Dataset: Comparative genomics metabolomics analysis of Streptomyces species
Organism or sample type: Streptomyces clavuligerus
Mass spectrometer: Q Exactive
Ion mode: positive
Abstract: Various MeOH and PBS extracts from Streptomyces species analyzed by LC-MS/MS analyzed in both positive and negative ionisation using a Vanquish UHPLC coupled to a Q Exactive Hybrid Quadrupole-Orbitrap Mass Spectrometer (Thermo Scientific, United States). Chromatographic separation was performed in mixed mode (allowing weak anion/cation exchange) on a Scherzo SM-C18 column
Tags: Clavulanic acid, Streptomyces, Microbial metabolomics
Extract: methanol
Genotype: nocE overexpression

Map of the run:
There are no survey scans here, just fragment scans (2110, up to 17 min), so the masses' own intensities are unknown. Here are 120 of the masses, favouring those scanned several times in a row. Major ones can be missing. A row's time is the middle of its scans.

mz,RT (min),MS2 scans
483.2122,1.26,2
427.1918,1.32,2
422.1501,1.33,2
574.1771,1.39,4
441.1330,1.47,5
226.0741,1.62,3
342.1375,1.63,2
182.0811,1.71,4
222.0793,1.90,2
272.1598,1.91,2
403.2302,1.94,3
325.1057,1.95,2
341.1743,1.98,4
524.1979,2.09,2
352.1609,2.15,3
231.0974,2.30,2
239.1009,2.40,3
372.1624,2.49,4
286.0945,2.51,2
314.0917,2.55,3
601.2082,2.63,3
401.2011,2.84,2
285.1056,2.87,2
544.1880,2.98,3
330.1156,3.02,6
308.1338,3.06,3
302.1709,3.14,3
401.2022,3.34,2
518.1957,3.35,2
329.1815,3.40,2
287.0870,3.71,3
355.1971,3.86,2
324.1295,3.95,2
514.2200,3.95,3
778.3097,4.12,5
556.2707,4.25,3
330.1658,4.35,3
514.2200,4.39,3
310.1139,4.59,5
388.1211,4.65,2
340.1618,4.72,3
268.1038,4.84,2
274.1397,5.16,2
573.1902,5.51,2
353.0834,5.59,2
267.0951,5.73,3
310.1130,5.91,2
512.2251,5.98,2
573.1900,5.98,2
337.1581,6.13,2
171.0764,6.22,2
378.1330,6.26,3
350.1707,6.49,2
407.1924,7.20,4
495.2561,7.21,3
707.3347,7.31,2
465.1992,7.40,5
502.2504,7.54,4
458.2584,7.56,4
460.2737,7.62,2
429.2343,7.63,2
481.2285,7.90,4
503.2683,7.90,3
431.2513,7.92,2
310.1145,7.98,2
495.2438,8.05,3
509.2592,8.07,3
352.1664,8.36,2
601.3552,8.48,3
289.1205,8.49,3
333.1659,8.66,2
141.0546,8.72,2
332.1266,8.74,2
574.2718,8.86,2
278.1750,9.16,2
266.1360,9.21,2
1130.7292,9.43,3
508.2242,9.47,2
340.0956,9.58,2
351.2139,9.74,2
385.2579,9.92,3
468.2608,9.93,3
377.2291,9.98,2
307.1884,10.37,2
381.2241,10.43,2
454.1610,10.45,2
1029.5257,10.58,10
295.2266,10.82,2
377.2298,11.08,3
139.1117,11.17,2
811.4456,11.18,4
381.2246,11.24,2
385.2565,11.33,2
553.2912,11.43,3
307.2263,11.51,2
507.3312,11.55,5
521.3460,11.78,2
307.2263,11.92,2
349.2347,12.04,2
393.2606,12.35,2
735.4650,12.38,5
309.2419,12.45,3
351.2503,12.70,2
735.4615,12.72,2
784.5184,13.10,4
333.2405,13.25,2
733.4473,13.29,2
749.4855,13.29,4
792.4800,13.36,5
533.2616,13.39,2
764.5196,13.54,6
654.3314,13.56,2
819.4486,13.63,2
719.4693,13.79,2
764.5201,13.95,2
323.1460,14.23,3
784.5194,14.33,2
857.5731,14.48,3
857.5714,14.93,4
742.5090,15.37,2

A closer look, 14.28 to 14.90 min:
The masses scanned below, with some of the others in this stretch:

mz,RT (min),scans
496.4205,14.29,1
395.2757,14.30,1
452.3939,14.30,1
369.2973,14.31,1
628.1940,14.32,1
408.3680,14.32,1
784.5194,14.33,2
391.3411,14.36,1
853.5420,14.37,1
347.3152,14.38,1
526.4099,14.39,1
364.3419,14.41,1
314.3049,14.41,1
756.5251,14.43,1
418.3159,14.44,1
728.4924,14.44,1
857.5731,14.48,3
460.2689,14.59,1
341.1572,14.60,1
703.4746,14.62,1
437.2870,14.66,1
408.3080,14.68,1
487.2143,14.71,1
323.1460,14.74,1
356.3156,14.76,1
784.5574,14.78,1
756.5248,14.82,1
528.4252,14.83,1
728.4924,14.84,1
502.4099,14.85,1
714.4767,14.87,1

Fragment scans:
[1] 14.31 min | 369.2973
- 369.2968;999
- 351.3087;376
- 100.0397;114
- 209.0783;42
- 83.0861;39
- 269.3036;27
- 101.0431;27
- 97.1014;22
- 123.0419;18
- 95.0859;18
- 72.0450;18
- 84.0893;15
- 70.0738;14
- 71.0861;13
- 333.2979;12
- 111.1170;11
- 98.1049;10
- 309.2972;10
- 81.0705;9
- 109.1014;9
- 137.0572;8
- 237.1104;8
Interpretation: Ion formula probably C20H42NaO4+. This ion alone may not settle the call.

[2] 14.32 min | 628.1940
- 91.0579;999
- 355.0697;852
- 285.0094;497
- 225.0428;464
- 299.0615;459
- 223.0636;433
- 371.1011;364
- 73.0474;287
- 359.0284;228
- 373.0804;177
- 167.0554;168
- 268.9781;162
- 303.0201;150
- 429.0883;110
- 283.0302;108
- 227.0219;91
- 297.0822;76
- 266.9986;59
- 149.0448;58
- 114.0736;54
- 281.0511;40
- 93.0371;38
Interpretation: Reads as siloxane background ion. Confidence 0.95.

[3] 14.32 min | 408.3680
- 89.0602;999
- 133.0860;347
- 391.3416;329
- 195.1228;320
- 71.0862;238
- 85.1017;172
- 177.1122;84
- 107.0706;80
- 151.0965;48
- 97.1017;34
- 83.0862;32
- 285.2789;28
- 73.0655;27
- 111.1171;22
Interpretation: [M+NH4]+ of C22H46O5; a weak lead is 2-[2-[2-(2-tetradecoxyethoxy)ethoxy]ethoxy]ethanol, CCCCCCCCCCCCCCOCCOCCOCCOCCO or something close to it. Confidence 0.68. Likely class: Organooxygen compounds.
Annotated peaks:
391.3416 = C22H47O5+ (loss of NH3)
195.1228 = C8H19O5+
151.0965 = C6H15O4+
107.0706 = C4H11O3+
85.1017 = C6H13+
71.0862 = C5H11+

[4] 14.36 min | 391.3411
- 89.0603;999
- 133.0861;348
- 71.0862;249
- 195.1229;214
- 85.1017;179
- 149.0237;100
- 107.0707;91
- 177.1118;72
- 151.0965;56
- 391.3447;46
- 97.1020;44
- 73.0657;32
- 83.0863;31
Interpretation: Comes out with scan 3, and the two masses fit one molecule, C22H46O5, as [M+NH4]+ there and [M+H]+ here. The ion is then C22H47O5+.
Annotated peaks:
391.3447 = precursor
195.1229 = C8H19O5+ (loss of C14H28)
151.0965 = C6H15O4+
107.0707 = C4H11O3+
97.1020 = C7H13+
85.1017 = C6H13+
71.0862 = C5H11+

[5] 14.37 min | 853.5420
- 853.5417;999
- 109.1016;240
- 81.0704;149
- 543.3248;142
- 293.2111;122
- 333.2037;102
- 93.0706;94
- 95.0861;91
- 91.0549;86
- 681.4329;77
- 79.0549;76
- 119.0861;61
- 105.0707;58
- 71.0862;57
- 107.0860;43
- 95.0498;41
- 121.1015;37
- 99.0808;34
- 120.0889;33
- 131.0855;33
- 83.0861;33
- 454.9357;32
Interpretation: Small ions: 131.0855 C10H11+, 121.1015 C9H13+, 119.0861 C9H11+, 109.1016 C8H13+, 107.0860 C8H11+, 99.0808 C6H11O+, 95.0861 C7H11+, 95.0498 C6H7O+, 93.0706 C7H9+, 91.0549 C7H7+, 83.0861 C6H11+, 81.0704 C6H9+, 79.0549 C6H7+, 71.0862 C5H11+.

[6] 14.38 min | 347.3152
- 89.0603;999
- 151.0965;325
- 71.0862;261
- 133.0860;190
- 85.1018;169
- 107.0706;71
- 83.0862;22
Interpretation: Ion formula C20H43O4+; adduct and structure open. Confidence 1.00. Likely class: Organooxygen compounds.
Annotated peaks:
151.0965 = C6H15O4+ (loss of C14H28)
107.0706 = C4H11O3+
85.1018 = C6H13+
71.0862 = C5H11+

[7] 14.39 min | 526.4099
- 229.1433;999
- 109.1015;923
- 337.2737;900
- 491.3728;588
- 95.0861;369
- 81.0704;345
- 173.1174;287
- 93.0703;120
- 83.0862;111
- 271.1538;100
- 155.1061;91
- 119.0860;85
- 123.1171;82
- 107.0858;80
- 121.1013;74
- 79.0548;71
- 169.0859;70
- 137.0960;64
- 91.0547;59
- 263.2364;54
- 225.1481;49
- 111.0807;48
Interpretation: Ion formula C30H56NO6+; adduct and structure open. Confidence 1.00. Likely class: Glycerolipids.
Annotated peaks:
491.3728 = C30H51O5+ (loss of H2O + NH3)
337.2737 = C21H37O3+ (loss of C9H19NO3)
271.1538 = C14H23O5+
229.1433 = C12H21O4+
225.1481 = C13H21O3+
173.1174 = C9H17O3+
169.0859 = C9H13O3+
155.1061 = C9H15O2+
137.0960 = C9H13O+
123.1171 = C9H15+
121.1013 = C9H13+
119.0860 = C9H11+
111.0807 = C7H11O+
109.1015 = C8H13+
107.0858 = C8H11+
95.0861 = C7H11+
93.0703 = C7H9+
91.0547 = C7H7+
83.0862 = C6H11+
81.0704 = C6H9+
79.0548 = C6H7+

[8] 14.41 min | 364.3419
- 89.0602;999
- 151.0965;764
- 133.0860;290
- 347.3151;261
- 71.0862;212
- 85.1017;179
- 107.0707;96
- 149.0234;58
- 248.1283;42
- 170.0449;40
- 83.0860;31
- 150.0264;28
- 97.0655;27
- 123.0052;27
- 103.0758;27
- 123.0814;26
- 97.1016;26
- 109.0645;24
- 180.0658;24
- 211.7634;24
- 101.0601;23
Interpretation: [M+NH4]+ of C20H42O4; a weak lead is 2-[2-(2-tetradecoxyethoxy)ethoxy]ethanol, CCCCCCCCCCCCCCOCCOCCOCCO or something close to it. Confidence 0.60. Likely class: Organooxygen compounds.
Annotated peaks:
151.0965 = C6H15O4+
107.0707 = C4H11O3+
85.1017 = C6H13+
71.0862 = C5H11+

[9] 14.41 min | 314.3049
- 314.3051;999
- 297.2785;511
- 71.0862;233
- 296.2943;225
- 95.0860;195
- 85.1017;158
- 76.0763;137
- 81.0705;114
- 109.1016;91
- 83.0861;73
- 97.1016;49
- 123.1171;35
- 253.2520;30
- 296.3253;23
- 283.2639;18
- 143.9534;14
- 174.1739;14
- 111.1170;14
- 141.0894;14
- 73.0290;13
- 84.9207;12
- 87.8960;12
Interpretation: Ion formula C19H40NO2+; adduct and structure open. Confidence 1.00. Likely class: Organonitrogen compounds.
Annotated peaks:
314.3051 = precursor
123.1171 = C9H15+
109.1016 = C8H13+
97.1016 = C7H13+
95.0860 = C7H11+
85.1017 = C6H13+
83.0861 = C6H11+
81.0705 = C6H9+
76.0763 = C3H10NO+
71.0862 = C5H11+

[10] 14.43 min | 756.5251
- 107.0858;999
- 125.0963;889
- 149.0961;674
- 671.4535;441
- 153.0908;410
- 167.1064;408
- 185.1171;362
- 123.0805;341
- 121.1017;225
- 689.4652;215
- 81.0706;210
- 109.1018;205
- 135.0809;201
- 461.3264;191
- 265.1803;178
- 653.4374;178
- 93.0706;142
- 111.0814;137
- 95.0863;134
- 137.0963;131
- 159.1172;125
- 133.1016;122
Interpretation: Likely formula C41H70O11 ([M+NH4]+, ion C41H74NO11+). Confidence 0.99.
Possible structures for C41H70O11 [M+NH4]+ (probability):
COC1CC(CC2CCC(C)C(C(C)C(=O)O)O2)OC2(OC(C)(C3CCC(C)(C4OC(C5OC(CO)(OC)C(C)CC5C)CC4C)O3)CC2C)C1C 0.08
COCC1(O)OC(C2CC(C)C(C3(C)CCC(C4(C)CC(C)C5(OC(CC6CCC(C)C(C(C)C(=O)O)O6)CC(OC)C5C)O4)O3)O2)C(C)CC1C 0.04
COC(=O)C(C)C1OC(CC2CC(OC)C(C)C3(O2)OC(C)(C2CCC(C)(C4OC(C5OC(O)(CO)C(C)CC5C)CC4C)O2)CC3C)CCC1C (in silico) 0.04
COC1CC(CC(O)CCC(C)C=C(C)C(=O)O)OC2(OC(C)(C3CCC(C)(C4OC(C5OC(OC)(OC)C(C)CC5C)CC4C)O3)CC2C)C1C 0.04
something else 0.80
Annotated peaks:
689.4652 = C40H65O9+
671.4535 = C40H63O8+
461.3264 = C28H45O5+
265.1803 = C16H25O3+
185.1171 = C10H17O3+
167.1064 = C10H15O2+
159.1172 = C12H15+
153.0908 = C9H13O2+
149.0961 = C10H13O+
137.0963 = C9H13O+
135.0809 = C9H11O+
133.1016 = C10H13+
125.0963 = C8H13O+
123.0805 = C8H11O+
121.1017 = C9H13+
111.0814 = C7H11O+
109.1018 = C8H13+
107.0858 = C8H11+
95.0863 = C7H11+
93.0706 = C7H9+
81.0706 = C6H9+

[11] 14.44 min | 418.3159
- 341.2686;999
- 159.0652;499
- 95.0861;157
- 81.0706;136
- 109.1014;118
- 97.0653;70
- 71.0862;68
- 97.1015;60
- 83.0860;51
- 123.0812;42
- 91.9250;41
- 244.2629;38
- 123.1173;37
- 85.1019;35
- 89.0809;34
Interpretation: Ion formula C22H44NO6+; adduct and structure open. Confidence 1.00. Likely class: Glycerolipids.
Annotated peaks:
341.2686 = C20H37O4+ (loss of C2H7NO2)
159.0652 = C7H11O4+
123.0812 = C8H11O+
109.1014 = C8H13+
97.1015 = C7H13+
97.0653 = C6H9O+
95.0861 = C7H11+
83.0860 = C6H11+
81.0706 = C6H9+
71.0862 = C5H11+

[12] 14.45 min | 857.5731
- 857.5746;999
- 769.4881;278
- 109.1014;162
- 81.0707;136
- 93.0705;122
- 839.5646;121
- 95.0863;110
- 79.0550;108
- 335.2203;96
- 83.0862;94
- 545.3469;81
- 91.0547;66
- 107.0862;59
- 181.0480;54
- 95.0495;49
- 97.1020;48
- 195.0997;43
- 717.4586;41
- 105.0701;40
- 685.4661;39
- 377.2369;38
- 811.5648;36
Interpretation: Precursor loses H2O to 839.5646. Small ions: 109.1014 C8H13+, 107.0862 C8H11+, 105.0701 C8H9+, 95.0495 C6H7O+, 93.0705 C7H9+, 91.0547 C7H7+, 83.0862 C6H11+.

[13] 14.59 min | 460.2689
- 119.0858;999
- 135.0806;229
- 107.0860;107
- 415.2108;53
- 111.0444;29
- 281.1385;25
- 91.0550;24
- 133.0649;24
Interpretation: The ion is best explained as C26H38NO6+.
Annotated peaks:
135.0806 = C9H11O+
119.0858 = C9H11+
107.0860 = C8H11+

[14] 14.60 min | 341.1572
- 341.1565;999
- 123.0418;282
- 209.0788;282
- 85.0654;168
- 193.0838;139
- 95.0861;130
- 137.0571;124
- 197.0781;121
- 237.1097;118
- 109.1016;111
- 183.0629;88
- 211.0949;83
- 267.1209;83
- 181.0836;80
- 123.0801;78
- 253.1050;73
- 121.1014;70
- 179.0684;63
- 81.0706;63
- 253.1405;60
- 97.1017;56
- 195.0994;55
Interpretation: Likely formula C15H26O7 ([M+Na]+, ion C15H26NaO7+). Confidence 0.76.
Annotated peaks:
341.1565 = precursor
267.1209 = C12H20NaO5+ (loss of C3H6O2)
253.1050 = C11H18NaO5+ (loss of C4H8O2)
237.1097 = C11H18NaO4+ (loss of C4H8O3)
211.0949 = C9H16NaO4+ (loss of C6H10O3)
209.0788 = C9H14NaO4+ (loss of C6H12O3)
197.0781 = C8H14NaO4+ (loss of C7H12O3)
195.0994 = C9H16NaO3+ (loss of C6H10O4)
193.0838 = C9H14NaO3+ (loss of C6H12O4)
183.0629 = C7H12NaO4+ (loss of C8H14O3)
181.0836 = C8H14NaO3+ (loss of C7H12O4)
179.0684 = C8H12NaO3+ (loss of C7H14O4)
137.0571 = C6H10NaO2+
123.0801 = C8H11O+
123.0418 = C5H8NaO2+
121.1014 = C9H13+
109.1016 = C8H13+
97.1017 = C7H13+
95.0861 = C7H11+
85.0654 = C5H9O+
81.0706 = C6H9+

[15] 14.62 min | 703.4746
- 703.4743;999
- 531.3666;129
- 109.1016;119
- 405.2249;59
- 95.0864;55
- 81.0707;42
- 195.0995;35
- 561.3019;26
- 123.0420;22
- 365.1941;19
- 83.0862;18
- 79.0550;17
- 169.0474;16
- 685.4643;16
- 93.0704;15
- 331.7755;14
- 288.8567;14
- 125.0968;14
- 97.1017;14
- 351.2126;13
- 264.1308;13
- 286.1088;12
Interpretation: Small ions: 125.0968 C8H13O+, 109.1016 C8H13+, 97.1017 C7H13+, 93.0704 C7H9+, 83.0862 C6H11+.

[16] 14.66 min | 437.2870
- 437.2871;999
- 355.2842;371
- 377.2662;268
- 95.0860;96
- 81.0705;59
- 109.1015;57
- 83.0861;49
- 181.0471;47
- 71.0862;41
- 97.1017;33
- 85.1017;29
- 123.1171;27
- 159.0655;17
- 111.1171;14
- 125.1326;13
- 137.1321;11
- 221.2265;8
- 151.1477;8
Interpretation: Ion formula probably C23H42NaO6+.
Annotated peaks:
437.2871 = precursor
377.2662 = C21H38NaO4+ (loss of C2H4O2)
355.2842 = C21H39O4+ (loss of C2H3NaO2)
181.0471 = C7H10NaO4+
159.0655 = C7H11O4+
123.1171 = C9H15+
109.1015 = C8H13+
97.1017 = C7H13+
95.0860 = C7H11+
85.1017 = C6H13+
83.0861 = C6H11+
81.0705 = C6H9+
71.0862 = C5H11+

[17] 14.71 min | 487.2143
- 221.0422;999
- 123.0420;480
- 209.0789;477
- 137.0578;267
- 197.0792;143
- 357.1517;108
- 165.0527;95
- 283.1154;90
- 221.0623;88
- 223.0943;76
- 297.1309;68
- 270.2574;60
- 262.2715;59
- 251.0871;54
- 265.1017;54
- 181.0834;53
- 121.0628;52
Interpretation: Ranked ion formulas (unconfirmed): C21H36NaO11+ 0.65. Top candidate: [M+Na]+ of C21H36O11. If C21H36NaO11+: fragment formulas: 357.1517 C15H26NaO8+, 297.1309 C13H22NaO6+, 283.1154 C12H20NaO6+, 265.1017 C21H13+, 251.0871 C20H11+, 223.0943 C10H16NaO4+, 221.0422 C9H10NaO5+, 209.0789 C9H14NaO4+, 197.0792 C8H14NaO4+, 181.0834 C8H14NaO3+, 165.0527 C7H10NaO3+, 137.0578 C6H10NaO2+, 123.0420 C5H8NaO2+, 121.0628 C6H10NaO+.

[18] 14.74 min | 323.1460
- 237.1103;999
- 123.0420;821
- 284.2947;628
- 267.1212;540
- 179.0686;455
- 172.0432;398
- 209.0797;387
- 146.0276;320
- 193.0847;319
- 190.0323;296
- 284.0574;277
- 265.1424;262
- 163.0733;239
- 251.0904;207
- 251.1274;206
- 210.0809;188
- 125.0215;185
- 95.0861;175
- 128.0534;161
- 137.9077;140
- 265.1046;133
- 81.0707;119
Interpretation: Likely formula C15H24O6 ([M+Na]+, ion C15H24NaO6+). This scan alone may not settle the call. Confidence 0.82.
Annotated peaks:
267.1212 = C12H20NaO5+ (loss of C3H4O)
265.1424 = C13H22NaO4+ (loss of C2H2O2)
265.1046 = C12H18NaO5+ (loss of C3H6O)
251.0904 = C11H16NaO5+ (loss of C4H8O)
237.1103 = C11H18NaO4+ (loss of C4H6O2)
209.0797 = C9H14NaO4+ (loss of C6H10O2)
193.0847 = C9H14NaO3+ (loss of C6H10O3)
179.0686 = C8H12NaO3+ (loss of C7H12O3)
163.0733 = C8H12NaO2+ (loss of C7H12O4)
125.0215 = C4H6NaO3+ (loss of C11H18O3)
123.0420 = C5H8NaO2+
95.0861 = C7H11+
81.0707 = C6H9+

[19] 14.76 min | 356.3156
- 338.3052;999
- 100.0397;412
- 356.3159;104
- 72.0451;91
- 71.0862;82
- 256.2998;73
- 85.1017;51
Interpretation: Likely formula C21H41NO3 ([M+H]+, ion C21H42NO3+). Confidence 0.99. Likely class: Fatty Acyls.
Possible structures for C21H41NO3 [M+H]+ (probability):
CCCCCCCCCCCCCCCCCNC(=O)CCC(=O)O (in silico) 0.22
something else 0.78
Annotated peaks:
356.3159 = precursor
338.3052 = C21H40NO2+ (loss of H2O)
256.2998 = C17H38N+ (loss of C4H4O3)
100.0397 = C4H6NO2+
85.1017 = C6H13+
72.0451 = C3H6NO+
71.0862 = C5H11+

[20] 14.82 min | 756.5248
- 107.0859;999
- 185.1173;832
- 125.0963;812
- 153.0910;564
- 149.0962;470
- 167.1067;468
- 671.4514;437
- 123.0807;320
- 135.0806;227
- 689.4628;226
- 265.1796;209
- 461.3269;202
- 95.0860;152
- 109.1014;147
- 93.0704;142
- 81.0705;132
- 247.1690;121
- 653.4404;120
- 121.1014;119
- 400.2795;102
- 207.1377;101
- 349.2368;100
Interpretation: Likely formula C41H70O11 ([M+NH4]+, ion C41H74NO11+). Confidence 1.00.
Possible structures for C41H70O11 [M+NH4]+ (probability):
COC1CC(CC2CCC(C)C(C(C)C(=O)O)O2)OC2(OC(C)(C3CCC(C)(C4OC(C5OC(CO)(OC)C(C)CC5C)CC4C)O3)CC2C)C1C 0.08
COCC1(O)OC(C2CC(C)C(C3(C)CCC(C4(C)CC(C)C5(OC(CC6CCC(C)C(C(C)C(=O)O)O6)CC(OC)C5C)O4)O3)O2)C(C)CC1C 0.04
COC(=O)C(C)C1OC(CC2CC(OC)C(C)C3(O2)OC(C)(C2CCC(C)(C4OC(C5OC(O)(CO)C(C)CC5C)CC4C)O2)CC3C)CCC1C (in silico) 0.04
COC1CC(CC(O)CCC(C)C=C(C)C(=O)O)OC2(OC(C)(C3CCC(C)(C4OC(C5OC(OC)(OC)C(C)CC5C)CC4C)O3)CC2C)C1C 0.04
something else 0.80
Annotated peaks:
689.4628 = C40H65O9+
671.4514 = C40H63O8+
461.3269 = C28H45O5+
265.1796 = C16H25O3+
247.1690 = C16H23O2+
207.1377 = C13H19O2+
185.1173 = C10H17O3+
167.1067 = C10H15O2+
153.0910 = C9H13O2+
149.0962 = C10H13O+
135.0806 = C9H11O+
125.0963 = C8H13O+
123.0807 = C8H11O+
121.1014 = C9H13+
109.1014 = C8H13+
107.0859 = C8H11+
95.0860 = C7H11+
93.0704 = C7H9+
81.0705 = C6H9+

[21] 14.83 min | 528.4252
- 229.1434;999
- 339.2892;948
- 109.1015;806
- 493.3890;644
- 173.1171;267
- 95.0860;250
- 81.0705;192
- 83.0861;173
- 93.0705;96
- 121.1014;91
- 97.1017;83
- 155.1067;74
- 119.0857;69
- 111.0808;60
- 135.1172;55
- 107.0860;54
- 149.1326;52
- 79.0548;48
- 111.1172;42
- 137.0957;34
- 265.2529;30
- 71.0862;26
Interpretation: Ion formula C30H58NO6+; adduct and structure open. Confidence 1.00. Likely class: Glycerolipids.
Annotated peaks:
493.3890 = C30H53O5+ (loss of H2O + NH3)
339.2892 = C21H39O3+ (loss of C9H19NO3)
229.1434 = C12H21O4+
173.1171 = C9H17O3+
155.1067 = C9H15O2+
149.1326 = C11H17+
135.1172 = C10H15+
121.1014 = C9H13+
119.0857 = C9H11+
111.1172 = C8H15+
111.0808 = C7H11O+
109.1015 = C8H13+
107.0860 = C8H11+
97.1017 = C7H13+
95.0860 = C7H11+
93.0705 = C7H9+
83.0861 = C6H11+
81.0705 = C6H9+
79.0548 = C6H7+

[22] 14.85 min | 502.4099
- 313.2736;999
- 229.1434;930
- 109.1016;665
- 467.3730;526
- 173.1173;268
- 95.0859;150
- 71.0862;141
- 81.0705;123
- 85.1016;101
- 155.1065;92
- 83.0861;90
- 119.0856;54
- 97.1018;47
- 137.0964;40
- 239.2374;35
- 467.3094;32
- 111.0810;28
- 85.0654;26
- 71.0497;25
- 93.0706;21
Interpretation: Ion formula C28H56NO6+; adduct and structure open. Confidence 1.00. Likely class: Glycerolipids.
Annotated peaks:
467.3730 = C28H51O5+ (loss of H2O + NH3)
313.2736 = C19H37O3+ (loss of C9H19NO3)
229.1434 = C12H21O4+
173.1173 = C9H17O3+
155.1065 = C9H15O2+
119.0856 = C9H11+
109.1016 = C8H13+
97.1018 = C7H13+
95.0859 = C7H11+
85.1016 = C6H13+
83.0861 = C6H11+
81.0705 = C6H9+
71.0862 = C5H11+

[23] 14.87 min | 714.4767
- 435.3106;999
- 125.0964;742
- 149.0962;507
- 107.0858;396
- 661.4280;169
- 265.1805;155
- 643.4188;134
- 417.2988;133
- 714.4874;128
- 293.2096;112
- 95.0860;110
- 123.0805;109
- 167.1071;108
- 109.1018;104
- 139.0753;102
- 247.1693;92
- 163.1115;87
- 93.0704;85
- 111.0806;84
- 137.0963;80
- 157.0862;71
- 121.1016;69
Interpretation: Likely formula C38H64O11 ([M+NH4]+, ion C38H68NO11+). Confidence 0.99.
Annotated peaks:
714.4874 = precursor
435.3106 = C26H43O5+
265.1805 = C16H25O3+
247.1693 = C16H23O2+
167.1071 = C10H15O2+
163.1115 = C11H15O+
157.0862 = C8H13O3+
149.0962 = C10H13O+
139.0753 = C8H11O2+
137.0963 = C9H13O+
125.0964 = C8H13O+
123.0805 = C8H11O+
121.1016 = C9H13+
111.0806 = C7H11O+
109.1018 = C8H13+
107.0858 = C8H11+
95.0860 = C7H11+
93.0704 = C7H9+

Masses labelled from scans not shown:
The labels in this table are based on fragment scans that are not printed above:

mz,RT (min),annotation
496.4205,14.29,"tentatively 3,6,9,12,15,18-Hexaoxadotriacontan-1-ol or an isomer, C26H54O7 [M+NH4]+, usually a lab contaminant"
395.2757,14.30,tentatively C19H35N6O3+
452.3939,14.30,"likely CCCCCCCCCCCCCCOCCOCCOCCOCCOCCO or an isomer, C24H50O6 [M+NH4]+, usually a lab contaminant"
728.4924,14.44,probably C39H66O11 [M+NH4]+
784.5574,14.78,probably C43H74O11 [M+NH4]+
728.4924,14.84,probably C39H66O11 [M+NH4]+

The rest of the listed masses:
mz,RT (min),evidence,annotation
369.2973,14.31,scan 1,tentatively C20H42NaO4+
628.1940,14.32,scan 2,probably a siloxane background ion
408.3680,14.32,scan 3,"tentatively 2-[2-[2-(2-tetradecoxyethoxy)ethoxy]ethoxy]ethanol or an isomer, C22H46O5 [M+NH4]+, usually a lab contaminant"
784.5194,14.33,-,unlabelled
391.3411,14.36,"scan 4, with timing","probably [M+H]+ of the molecule that gives 408.3680 (C22H46O5), usually a lab contaminant"
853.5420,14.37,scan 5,unlabelled
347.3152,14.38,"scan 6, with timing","probably [M+H]+ of the molecule that gives 364.3419 (tentatively 2-[2-(2-tetradecoxyethoxy)ethoxy]ethanol or an isomer), usually a lab contaminant"
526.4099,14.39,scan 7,C30H56NO6+
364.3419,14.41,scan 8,"tentatively 2-[2-(2-tetradecoxyethoxy)ethoxy]ethanol or an isomer, C20H42O4 [M+NH4]+, usually a lab contaminant"
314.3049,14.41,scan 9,C19H40NO2+
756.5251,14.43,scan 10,probably C41H70O11 [M+NH4]+
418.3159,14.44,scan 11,C22H44NO6+
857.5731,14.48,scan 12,unlabelled
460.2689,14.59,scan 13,C26H38NO6+
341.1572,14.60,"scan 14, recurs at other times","probably C15H26O7 [M+Na]+ (perhaps background, or a peak's tail)"
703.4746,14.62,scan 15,unlabelled
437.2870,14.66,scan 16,tentatively C23H42NaO6+
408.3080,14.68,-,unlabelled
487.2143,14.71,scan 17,unlabelled
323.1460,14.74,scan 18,probably C15H24O6 [M+Na]+
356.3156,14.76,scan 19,probably C21H41NO3 [M+H]+
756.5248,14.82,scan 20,probably C41H70O11 [M+NH4]+
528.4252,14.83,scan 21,C30H58NO6+
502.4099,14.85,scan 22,C28H56NO6+
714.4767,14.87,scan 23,probably C38H64O11 [M+NH4]+

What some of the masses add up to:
- At 14.32 min, 2 masses probably come from one molecule, tentatively 2-[2-[2-(2-tetradecoxyethoxy)ethoxy]ethoxy]ethanol or an isomer (C22H46O5), usually a lab contaminant: 408.3680 [M+NH4]+ and 391.3411 [M+H]+.
- At 14.41 min, 2 masses probably come from one molecule, tentatively 2-[2-(2-tetradecoxyethoxy)ethoxy]ethanol or an isomer (C20H42O4), usually a lab contaminant: 364.3419 [M+NH4]+ and 347.3152 [M+H]+.